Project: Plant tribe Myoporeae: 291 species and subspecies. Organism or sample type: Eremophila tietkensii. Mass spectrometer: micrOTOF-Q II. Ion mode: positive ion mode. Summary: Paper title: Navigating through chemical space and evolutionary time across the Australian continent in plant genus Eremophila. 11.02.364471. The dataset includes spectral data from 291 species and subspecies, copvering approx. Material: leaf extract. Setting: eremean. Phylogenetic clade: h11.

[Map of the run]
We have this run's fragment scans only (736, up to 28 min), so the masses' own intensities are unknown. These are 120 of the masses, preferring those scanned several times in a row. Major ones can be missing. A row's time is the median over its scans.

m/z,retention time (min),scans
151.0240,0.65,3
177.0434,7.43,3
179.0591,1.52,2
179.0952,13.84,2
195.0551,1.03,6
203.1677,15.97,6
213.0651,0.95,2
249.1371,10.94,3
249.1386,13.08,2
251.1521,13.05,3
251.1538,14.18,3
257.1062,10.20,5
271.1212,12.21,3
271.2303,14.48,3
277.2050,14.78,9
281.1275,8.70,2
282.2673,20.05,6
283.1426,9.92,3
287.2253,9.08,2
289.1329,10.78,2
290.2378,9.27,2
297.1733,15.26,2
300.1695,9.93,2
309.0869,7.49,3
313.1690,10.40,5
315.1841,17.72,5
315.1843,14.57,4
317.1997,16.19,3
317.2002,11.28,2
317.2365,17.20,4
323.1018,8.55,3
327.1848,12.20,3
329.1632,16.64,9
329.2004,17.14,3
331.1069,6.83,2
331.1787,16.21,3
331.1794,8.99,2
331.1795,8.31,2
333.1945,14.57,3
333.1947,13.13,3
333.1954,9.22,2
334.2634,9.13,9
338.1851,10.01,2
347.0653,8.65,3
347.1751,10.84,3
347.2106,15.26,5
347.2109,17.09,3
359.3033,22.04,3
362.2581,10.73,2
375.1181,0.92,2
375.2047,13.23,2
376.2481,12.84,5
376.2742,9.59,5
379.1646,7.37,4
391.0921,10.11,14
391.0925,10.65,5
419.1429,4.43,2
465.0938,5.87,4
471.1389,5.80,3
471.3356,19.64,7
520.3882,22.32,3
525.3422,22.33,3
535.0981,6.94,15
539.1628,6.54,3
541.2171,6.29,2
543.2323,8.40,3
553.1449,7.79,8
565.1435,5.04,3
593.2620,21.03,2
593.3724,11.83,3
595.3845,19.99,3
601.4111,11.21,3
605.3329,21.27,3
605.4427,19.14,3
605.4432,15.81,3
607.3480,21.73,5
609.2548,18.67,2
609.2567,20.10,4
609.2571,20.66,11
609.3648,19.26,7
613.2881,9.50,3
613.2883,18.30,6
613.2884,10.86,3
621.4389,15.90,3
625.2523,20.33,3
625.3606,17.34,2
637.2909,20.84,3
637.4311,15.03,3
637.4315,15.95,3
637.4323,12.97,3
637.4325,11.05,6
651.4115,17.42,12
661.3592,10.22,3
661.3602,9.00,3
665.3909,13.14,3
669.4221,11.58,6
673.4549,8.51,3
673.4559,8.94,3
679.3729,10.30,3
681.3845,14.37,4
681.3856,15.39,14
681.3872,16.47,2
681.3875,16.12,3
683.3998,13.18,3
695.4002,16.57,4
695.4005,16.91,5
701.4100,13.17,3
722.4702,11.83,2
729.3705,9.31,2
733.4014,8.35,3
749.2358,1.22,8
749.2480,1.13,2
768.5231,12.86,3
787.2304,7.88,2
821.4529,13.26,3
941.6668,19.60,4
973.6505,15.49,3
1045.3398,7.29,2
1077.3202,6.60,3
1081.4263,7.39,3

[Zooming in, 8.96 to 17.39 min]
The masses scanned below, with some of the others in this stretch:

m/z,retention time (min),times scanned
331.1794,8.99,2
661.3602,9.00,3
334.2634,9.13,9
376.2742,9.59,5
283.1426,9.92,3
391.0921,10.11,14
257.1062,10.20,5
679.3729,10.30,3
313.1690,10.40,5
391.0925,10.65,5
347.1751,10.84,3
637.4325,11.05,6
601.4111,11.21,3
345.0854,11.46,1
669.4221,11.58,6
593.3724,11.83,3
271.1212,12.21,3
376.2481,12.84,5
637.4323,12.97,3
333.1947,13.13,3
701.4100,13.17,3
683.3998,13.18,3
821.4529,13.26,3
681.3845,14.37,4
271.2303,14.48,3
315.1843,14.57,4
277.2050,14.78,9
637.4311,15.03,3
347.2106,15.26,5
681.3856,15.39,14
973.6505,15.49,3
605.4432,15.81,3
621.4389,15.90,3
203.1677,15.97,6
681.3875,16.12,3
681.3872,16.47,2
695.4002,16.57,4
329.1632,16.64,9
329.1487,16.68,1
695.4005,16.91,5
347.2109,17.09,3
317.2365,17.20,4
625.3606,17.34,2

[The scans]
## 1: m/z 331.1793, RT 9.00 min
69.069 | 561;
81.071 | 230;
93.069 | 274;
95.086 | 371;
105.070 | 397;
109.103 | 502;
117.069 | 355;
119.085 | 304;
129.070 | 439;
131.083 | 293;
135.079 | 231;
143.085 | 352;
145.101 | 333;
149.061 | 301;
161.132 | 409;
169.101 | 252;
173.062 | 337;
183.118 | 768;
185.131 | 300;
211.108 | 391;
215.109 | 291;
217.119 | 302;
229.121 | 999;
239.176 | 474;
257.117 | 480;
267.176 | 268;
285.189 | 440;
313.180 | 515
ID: Probably not a sample metabolite as such: calcium adduct ion, CaC18H29NO2+.

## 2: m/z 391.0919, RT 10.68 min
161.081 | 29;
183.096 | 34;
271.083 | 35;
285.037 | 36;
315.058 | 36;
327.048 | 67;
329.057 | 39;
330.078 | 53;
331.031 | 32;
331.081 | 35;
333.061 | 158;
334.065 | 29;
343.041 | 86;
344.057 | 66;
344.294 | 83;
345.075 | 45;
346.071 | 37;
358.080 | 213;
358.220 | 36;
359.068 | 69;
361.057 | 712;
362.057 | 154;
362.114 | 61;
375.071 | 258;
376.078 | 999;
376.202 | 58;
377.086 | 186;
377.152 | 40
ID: Reads as metal adduct ion.

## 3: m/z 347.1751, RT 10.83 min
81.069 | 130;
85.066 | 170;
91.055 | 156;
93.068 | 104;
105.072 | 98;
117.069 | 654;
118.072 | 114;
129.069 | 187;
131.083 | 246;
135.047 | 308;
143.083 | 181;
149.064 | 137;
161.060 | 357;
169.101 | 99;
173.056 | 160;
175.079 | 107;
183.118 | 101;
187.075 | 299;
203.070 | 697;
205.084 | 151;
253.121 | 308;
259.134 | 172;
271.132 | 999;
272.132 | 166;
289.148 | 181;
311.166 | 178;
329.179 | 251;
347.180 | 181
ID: Probably not a sample metabolite as such: calcium adduct ion, CaC18H29NO3+.

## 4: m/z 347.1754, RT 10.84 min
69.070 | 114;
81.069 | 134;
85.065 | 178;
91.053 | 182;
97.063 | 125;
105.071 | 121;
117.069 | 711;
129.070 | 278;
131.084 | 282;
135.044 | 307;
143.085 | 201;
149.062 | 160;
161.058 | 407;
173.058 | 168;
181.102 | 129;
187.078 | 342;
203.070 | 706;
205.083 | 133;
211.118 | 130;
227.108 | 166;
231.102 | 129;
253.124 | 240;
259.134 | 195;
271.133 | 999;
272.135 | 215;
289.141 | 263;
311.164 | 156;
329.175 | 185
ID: Probably not a sample metabolite as such: calcium adduct ion, CaC18H29NO3+.

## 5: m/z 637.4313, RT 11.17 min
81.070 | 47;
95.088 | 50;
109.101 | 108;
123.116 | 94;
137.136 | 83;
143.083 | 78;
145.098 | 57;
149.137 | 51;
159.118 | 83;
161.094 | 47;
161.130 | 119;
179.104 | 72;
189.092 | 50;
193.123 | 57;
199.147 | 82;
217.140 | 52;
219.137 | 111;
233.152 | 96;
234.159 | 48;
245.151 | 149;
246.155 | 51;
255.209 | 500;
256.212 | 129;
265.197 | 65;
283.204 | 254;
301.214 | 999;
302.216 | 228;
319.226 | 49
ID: Best ion formula, uncertain: C36H61O9+.
Peak formulas, by exact mass:
- 81.070 C6H9+
- 109.101 C8H13+
- 123.116 C9H15+
- 159.118 C12H15+
- 161.130 C12H17+
- 189.092 C12H13O2+
- 193.123 C12H17O2+
- 199.147 C15H19+
- 219.137 C14H19O2+
- 233.152 C15H21O2+
- 245.151 C16H21O2+
- 255.209 C19H27+
- 265.197 C20H25+
- 283.204 C20H27O+
- 301.214 C20H29O2+
- 319.226 C20H31O3+

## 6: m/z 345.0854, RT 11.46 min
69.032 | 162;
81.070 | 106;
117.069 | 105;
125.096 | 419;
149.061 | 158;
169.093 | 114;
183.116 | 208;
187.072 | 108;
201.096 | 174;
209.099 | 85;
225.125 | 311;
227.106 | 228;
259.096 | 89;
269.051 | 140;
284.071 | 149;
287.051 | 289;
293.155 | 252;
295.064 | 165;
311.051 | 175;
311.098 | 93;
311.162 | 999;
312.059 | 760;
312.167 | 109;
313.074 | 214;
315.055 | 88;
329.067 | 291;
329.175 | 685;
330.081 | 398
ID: Reads as metal adduct ion.

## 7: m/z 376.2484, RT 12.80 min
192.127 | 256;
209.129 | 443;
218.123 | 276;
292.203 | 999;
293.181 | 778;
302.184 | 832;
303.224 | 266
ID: Best ion formula, uncertain: C22H34NO4+. This scan alone may not settle the call.

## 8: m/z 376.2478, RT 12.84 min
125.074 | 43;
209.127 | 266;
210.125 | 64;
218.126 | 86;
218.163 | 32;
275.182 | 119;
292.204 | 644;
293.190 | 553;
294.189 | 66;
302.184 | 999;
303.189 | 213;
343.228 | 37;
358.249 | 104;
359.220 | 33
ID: Best ion formula, uncertain: C22H34NO4+. This scan alone may not settle the call.
Peak formulas, by exact mass:
- 275.182 C21H23+
- 292.204 C21H26N+
- 293.190 C21H25O+

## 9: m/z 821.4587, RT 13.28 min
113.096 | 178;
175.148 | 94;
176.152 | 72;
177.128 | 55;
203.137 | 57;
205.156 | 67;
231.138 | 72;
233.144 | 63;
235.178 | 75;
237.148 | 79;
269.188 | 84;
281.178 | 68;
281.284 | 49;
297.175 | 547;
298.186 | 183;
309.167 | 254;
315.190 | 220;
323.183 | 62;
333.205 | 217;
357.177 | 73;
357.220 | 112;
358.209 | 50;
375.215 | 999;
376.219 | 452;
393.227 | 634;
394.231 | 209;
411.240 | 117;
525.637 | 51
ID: Best ion formula, uncertain: C44H69O14+.
Peak formulas, by exact mass:
- 113.096 C7H13O+
- 175.148 C13H19+
- 177.128 C12H17O+
- 205.156 C14H21O+
- 231.138 C15H19O2+
- 237.148 C14H21O3+
- 269.188 C19H25O+
- 281.178 C16H25O4+
- 281.284 C19H37O+
- 323.183 C18H27O5+
- 333.205 C20H29O4+
- 357.177 C14H29O10+
- 357.220 C26H29O+
- 393.227 C22H33O6+
- 411.240 C22H35O7+

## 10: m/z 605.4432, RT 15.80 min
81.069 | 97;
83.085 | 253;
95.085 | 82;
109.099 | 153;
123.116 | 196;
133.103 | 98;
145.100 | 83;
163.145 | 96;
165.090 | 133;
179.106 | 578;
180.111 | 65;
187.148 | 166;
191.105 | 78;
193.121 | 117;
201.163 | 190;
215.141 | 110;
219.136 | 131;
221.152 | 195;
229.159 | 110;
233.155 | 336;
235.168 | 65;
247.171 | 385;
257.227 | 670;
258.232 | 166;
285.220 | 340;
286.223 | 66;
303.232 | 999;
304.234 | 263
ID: Best ion formula, uncertain: C36H61O7+. This scan alone may not settle the call.
Peak formulas, by exact mass:
- 81.069 C6H9+
- 83.085 C6H11+
- 95.085 C7H11+
- 123.116 C9H15+
- 145.100 C11H13+
- 165.090 C10H13O2+
- 179.106 C11H15O2+
- 187.148 C14H19+
- 191.105 C12H15O2+
- 193.121 C12H17O2+
- 201.163 C15H21+
- 215.141 C15H19O+
- 219.136 C14H19O2+
- 221.152 C14H21O2+
- 229.159 C16H21O+
- 233.155 C15H21O2+
- 235.168 C15H23O2+
- 247.171 C16H23O2+
- 257.227 C19H29+
- 285.220 C20H29O+
- 303.232 C20H31O2+

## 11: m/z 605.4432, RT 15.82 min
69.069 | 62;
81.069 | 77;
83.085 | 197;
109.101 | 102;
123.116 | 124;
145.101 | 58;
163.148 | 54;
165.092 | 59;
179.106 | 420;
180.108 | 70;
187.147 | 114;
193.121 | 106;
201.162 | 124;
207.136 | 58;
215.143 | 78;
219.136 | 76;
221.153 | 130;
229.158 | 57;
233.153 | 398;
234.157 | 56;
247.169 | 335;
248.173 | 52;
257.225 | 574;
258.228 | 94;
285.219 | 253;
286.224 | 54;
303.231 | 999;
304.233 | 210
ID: Best ion formula, uncertain: C36H61O7+. This scan alone may not settle the call.
Peak formulas, by exact mass:
- 69.069 C5H9+
- 81.069 C6H9+
- 83.085 C6H11+
- 109.101 C8H13+
- 123.116 C9H15+
- 145.101 C11H13+
- 163.148 C12H19+
- 165.092 C10H13O2+
- 179.106 C11H15O2+
- 187.147 C14H19+
- 193.121 C12H17O2+
- 201.162 C15H21+
- 207.136 C13H19O2+
- 215.143 C15H19O+
- 219.136 C14H19O2+
- 221.153 C14H21O2+
- 229.158 C16H21O+
- 233.153 C15H21O2+
- 247.169 C16H23O2+
- 257.225 C19H29+
- 285.219 C20H29O+
- 303.231 C20H31O2+

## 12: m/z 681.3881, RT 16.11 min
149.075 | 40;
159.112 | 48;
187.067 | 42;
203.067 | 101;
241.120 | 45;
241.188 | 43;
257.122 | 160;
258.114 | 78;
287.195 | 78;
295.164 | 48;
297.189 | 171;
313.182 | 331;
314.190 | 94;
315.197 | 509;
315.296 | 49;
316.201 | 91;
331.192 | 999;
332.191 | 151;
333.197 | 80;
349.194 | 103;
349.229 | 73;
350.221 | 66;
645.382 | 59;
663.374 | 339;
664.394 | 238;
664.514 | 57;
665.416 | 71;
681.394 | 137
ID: Best ion formula, uncertain: C36H57O12+. This scan alone may not settle the call.
Peak formulas, by exact mass:
- 241.120 C16H17O2+
- 257.122 C9H21O8+
- 297.189 C13H29O7+
- 313.182 C20H25O3+
- 315.197 C20H27O3+
- 331.192 C20H27O4+
- 349.194 C27H25+
- 663.374 C36H55O11+ loss of H2O

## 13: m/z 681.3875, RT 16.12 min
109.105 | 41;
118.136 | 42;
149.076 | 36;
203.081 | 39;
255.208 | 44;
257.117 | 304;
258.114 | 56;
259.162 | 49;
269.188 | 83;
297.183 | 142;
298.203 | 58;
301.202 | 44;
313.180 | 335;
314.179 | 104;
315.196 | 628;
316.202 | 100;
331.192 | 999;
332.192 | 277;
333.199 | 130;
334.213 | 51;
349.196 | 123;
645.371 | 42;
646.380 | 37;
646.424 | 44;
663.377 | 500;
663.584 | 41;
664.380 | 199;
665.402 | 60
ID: Best ion formula, uncertain: C36H57O12+. This scan alone may not settle the call.
Peak formulas, by exact mass:
- 255.208 C19H27+
- 257.117 C16H17O3+
- 269.188 C19H25O+
- 297.183 C20H25O2+
- 301.202 C16H29O5+
- 313.180 C20H25O3+
- 315.196 C20H27O3+
- 331.192 C20H27O4+
- 349.196 C27H25+
- 663.377 C36H55O11+ loss of H2O

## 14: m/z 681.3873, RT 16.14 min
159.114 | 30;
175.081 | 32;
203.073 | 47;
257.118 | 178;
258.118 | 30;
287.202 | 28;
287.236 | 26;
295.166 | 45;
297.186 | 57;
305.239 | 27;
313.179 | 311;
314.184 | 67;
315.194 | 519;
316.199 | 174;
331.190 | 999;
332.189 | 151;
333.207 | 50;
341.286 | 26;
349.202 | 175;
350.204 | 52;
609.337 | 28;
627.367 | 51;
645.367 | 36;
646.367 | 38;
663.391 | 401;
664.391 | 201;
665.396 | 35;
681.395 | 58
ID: Best ion formula, uncertain: C36H57O12+. This scan alone may not settle the call.
Peak formulas, by exact mass:
- 257.118 C16H17O3+
- 295.166 C20H23O2+
- 297.186 C20H25O2+
- 313.179 C20H25O3+
- 315.194 C20H27O3+
- 331.190 C20H27O4+
- 333.207 C20H29O4+
- 349.202 C20H29O5+
- 627.367 C33H55O11+ loss of C3H2O

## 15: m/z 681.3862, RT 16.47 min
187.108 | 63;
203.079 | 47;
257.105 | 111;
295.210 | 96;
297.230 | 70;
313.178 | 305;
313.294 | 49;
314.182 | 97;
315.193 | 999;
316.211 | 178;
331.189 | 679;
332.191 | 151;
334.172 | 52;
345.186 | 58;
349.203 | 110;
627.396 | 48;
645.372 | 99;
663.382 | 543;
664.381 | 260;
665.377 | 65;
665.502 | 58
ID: Best ion formula, uncertain: C36H57O12+. This scan alone may not settle the call.
Peak formulas, by exact mass:
- 295.210 C14H31O6+
- 313.178 C20H25O3+
- 315.193 C20H27O3+
- 331.189 C20H27O4+
- 345.186 C24H25O2+
- 349.203 C20H29O5+

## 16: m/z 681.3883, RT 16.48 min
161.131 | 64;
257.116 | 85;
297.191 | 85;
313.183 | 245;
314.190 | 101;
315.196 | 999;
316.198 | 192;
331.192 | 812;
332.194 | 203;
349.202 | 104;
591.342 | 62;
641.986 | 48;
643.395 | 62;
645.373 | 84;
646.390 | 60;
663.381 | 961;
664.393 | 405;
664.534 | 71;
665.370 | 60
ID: Best ion formula, uncertain: C36H57O12+. This scan alone may not settle the call.
Peak formulas, by exact mass:
- 161.131 C12H17+
- 257.116 C16H17O3+
- 297.191 C13H29O7+
- 315.196 C20H27O3+
- 331.192 C20H27O4+
- 349.202 C20H29O5+
- 591.342 C29H51O12+ loss of C7H6

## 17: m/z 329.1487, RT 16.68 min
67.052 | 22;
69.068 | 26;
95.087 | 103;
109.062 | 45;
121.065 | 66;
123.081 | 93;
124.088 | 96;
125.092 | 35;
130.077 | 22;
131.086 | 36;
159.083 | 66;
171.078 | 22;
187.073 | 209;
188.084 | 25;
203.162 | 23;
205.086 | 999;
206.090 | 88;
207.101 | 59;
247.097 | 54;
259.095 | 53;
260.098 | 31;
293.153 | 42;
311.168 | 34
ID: Best ion formula, uncertain: C18H21N2O4+.
Peak formulas, by exact mass:
- 95.087 C7H11+
- 109.062 C2H9N2O3+
- 121.065 C8H9O+
- 123.081 C8H11O+
- 205.086 C12H13O3+
- 207.101 C12H15O3+
- 247.097 C14H15O4+ loss of C4H6N2
- 259.095 C15H15O4+ loss of C3H6N2

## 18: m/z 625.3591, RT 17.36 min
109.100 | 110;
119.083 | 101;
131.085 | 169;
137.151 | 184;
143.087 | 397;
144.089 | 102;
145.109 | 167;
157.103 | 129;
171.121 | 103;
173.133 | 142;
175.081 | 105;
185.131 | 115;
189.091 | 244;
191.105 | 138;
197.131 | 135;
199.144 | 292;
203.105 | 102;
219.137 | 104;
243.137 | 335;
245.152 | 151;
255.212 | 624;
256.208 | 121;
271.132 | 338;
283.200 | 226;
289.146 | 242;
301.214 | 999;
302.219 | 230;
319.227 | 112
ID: Best ion formula, uncertain: C33H53O11+.
Peak formulas, by exact mass:
- 109.100 C8H13+
- 131.085 C10H11+
- 157.103 C12H13+
- 173.133 C13H17+
- 185.131 C14H17+
- 189.091 C12H13O2+
- 191.105 C12H15O2+
- 197.131 C15H17+
- 203.105 C13H15O2+
- 219.137 C14H19O2+
- 243.137 C16H19O2+
- 245.152 C16H21O2+
- 255.212 C19H27+
- 271.132 C17H19O3+
- 289.146 C17H21O4+
- 301.214 C20H29O2+
- 319.227 C20H31O3+

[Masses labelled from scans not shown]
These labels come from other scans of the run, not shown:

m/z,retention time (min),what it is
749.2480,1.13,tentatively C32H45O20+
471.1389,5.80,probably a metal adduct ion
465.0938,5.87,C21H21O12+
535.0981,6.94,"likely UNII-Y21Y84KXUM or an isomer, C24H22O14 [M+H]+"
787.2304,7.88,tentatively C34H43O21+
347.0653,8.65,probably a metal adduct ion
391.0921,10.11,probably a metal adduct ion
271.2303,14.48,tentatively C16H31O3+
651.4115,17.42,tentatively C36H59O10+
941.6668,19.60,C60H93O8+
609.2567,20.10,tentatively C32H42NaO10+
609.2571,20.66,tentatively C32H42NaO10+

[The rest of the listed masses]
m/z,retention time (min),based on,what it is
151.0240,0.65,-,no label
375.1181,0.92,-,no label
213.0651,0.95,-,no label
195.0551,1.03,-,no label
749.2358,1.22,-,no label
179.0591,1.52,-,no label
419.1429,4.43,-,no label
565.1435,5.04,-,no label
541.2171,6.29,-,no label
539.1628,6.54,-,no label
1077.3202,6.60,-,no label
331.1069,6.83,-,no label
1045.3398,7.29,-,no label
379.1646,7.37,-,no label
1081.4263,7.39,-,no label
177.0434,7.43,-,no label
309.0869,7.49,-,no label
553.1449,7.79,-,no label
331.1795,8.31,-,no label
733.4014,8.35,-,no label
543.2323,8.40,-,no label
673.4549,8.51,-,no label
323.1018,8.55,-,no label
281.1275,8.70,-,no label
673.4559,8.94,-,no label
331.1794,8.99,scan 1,probably a calcium adduct ion
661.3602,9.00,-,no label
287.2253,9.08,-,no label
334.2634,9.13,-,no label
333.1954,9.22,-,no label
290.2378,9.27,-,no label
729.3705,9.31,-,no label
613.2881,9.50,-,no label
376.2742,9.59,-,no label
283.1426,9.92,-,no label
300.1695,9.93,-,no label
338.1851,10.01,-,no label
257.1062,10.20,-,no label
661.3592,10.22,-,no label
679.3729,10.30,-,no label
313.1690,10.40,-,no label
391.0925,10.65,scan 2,probably a metal adduct ion
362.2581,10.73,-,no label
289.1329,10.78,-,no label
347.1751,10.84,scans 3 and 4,probably a calcium adduct ion
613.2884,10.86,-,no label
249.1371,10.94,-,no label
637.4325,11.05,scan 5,tentatively C36H61O9+
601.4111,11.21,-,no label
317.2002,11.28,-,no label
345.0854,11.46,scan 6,probably a metal adduct ion
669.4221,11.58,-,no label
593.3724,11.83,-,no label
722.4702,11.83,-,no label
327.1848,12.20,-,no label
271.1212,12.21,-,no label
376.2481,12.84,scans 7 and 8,tentatively C22H34NO4+
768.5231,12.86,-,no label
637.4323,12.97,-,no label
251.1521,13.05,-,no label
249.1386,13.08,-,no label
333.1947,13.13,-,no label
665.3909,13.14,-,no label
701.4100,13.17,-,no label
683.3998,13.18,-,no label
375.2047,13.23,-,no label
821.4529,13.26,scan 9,tentatively C44H69O14+
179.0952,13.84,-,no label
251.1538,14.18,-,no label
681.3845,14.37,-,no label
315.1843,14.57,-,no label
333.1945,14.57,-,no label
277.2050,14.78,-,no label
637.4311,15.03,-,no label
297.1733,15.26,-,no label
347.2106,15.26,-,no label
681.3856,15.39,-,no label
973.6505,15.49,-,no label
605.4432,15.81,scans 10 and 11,tentatively C36H61O7+
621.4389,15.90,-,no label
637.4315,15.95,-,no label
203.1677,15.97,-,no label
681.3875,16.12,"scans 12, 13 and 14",tentatively C36H57O12+
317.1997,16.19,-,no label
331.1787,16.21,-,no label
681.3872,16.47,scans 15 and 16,tentatively C36H57O12+
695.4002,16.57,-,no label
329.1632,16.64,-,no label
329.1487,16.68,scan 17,tentatively C18H21N2O4+
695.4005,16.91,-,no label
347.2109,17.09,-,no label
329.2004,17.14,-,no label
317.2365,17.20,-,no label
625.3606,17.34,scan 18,tentatively C33H53O11+
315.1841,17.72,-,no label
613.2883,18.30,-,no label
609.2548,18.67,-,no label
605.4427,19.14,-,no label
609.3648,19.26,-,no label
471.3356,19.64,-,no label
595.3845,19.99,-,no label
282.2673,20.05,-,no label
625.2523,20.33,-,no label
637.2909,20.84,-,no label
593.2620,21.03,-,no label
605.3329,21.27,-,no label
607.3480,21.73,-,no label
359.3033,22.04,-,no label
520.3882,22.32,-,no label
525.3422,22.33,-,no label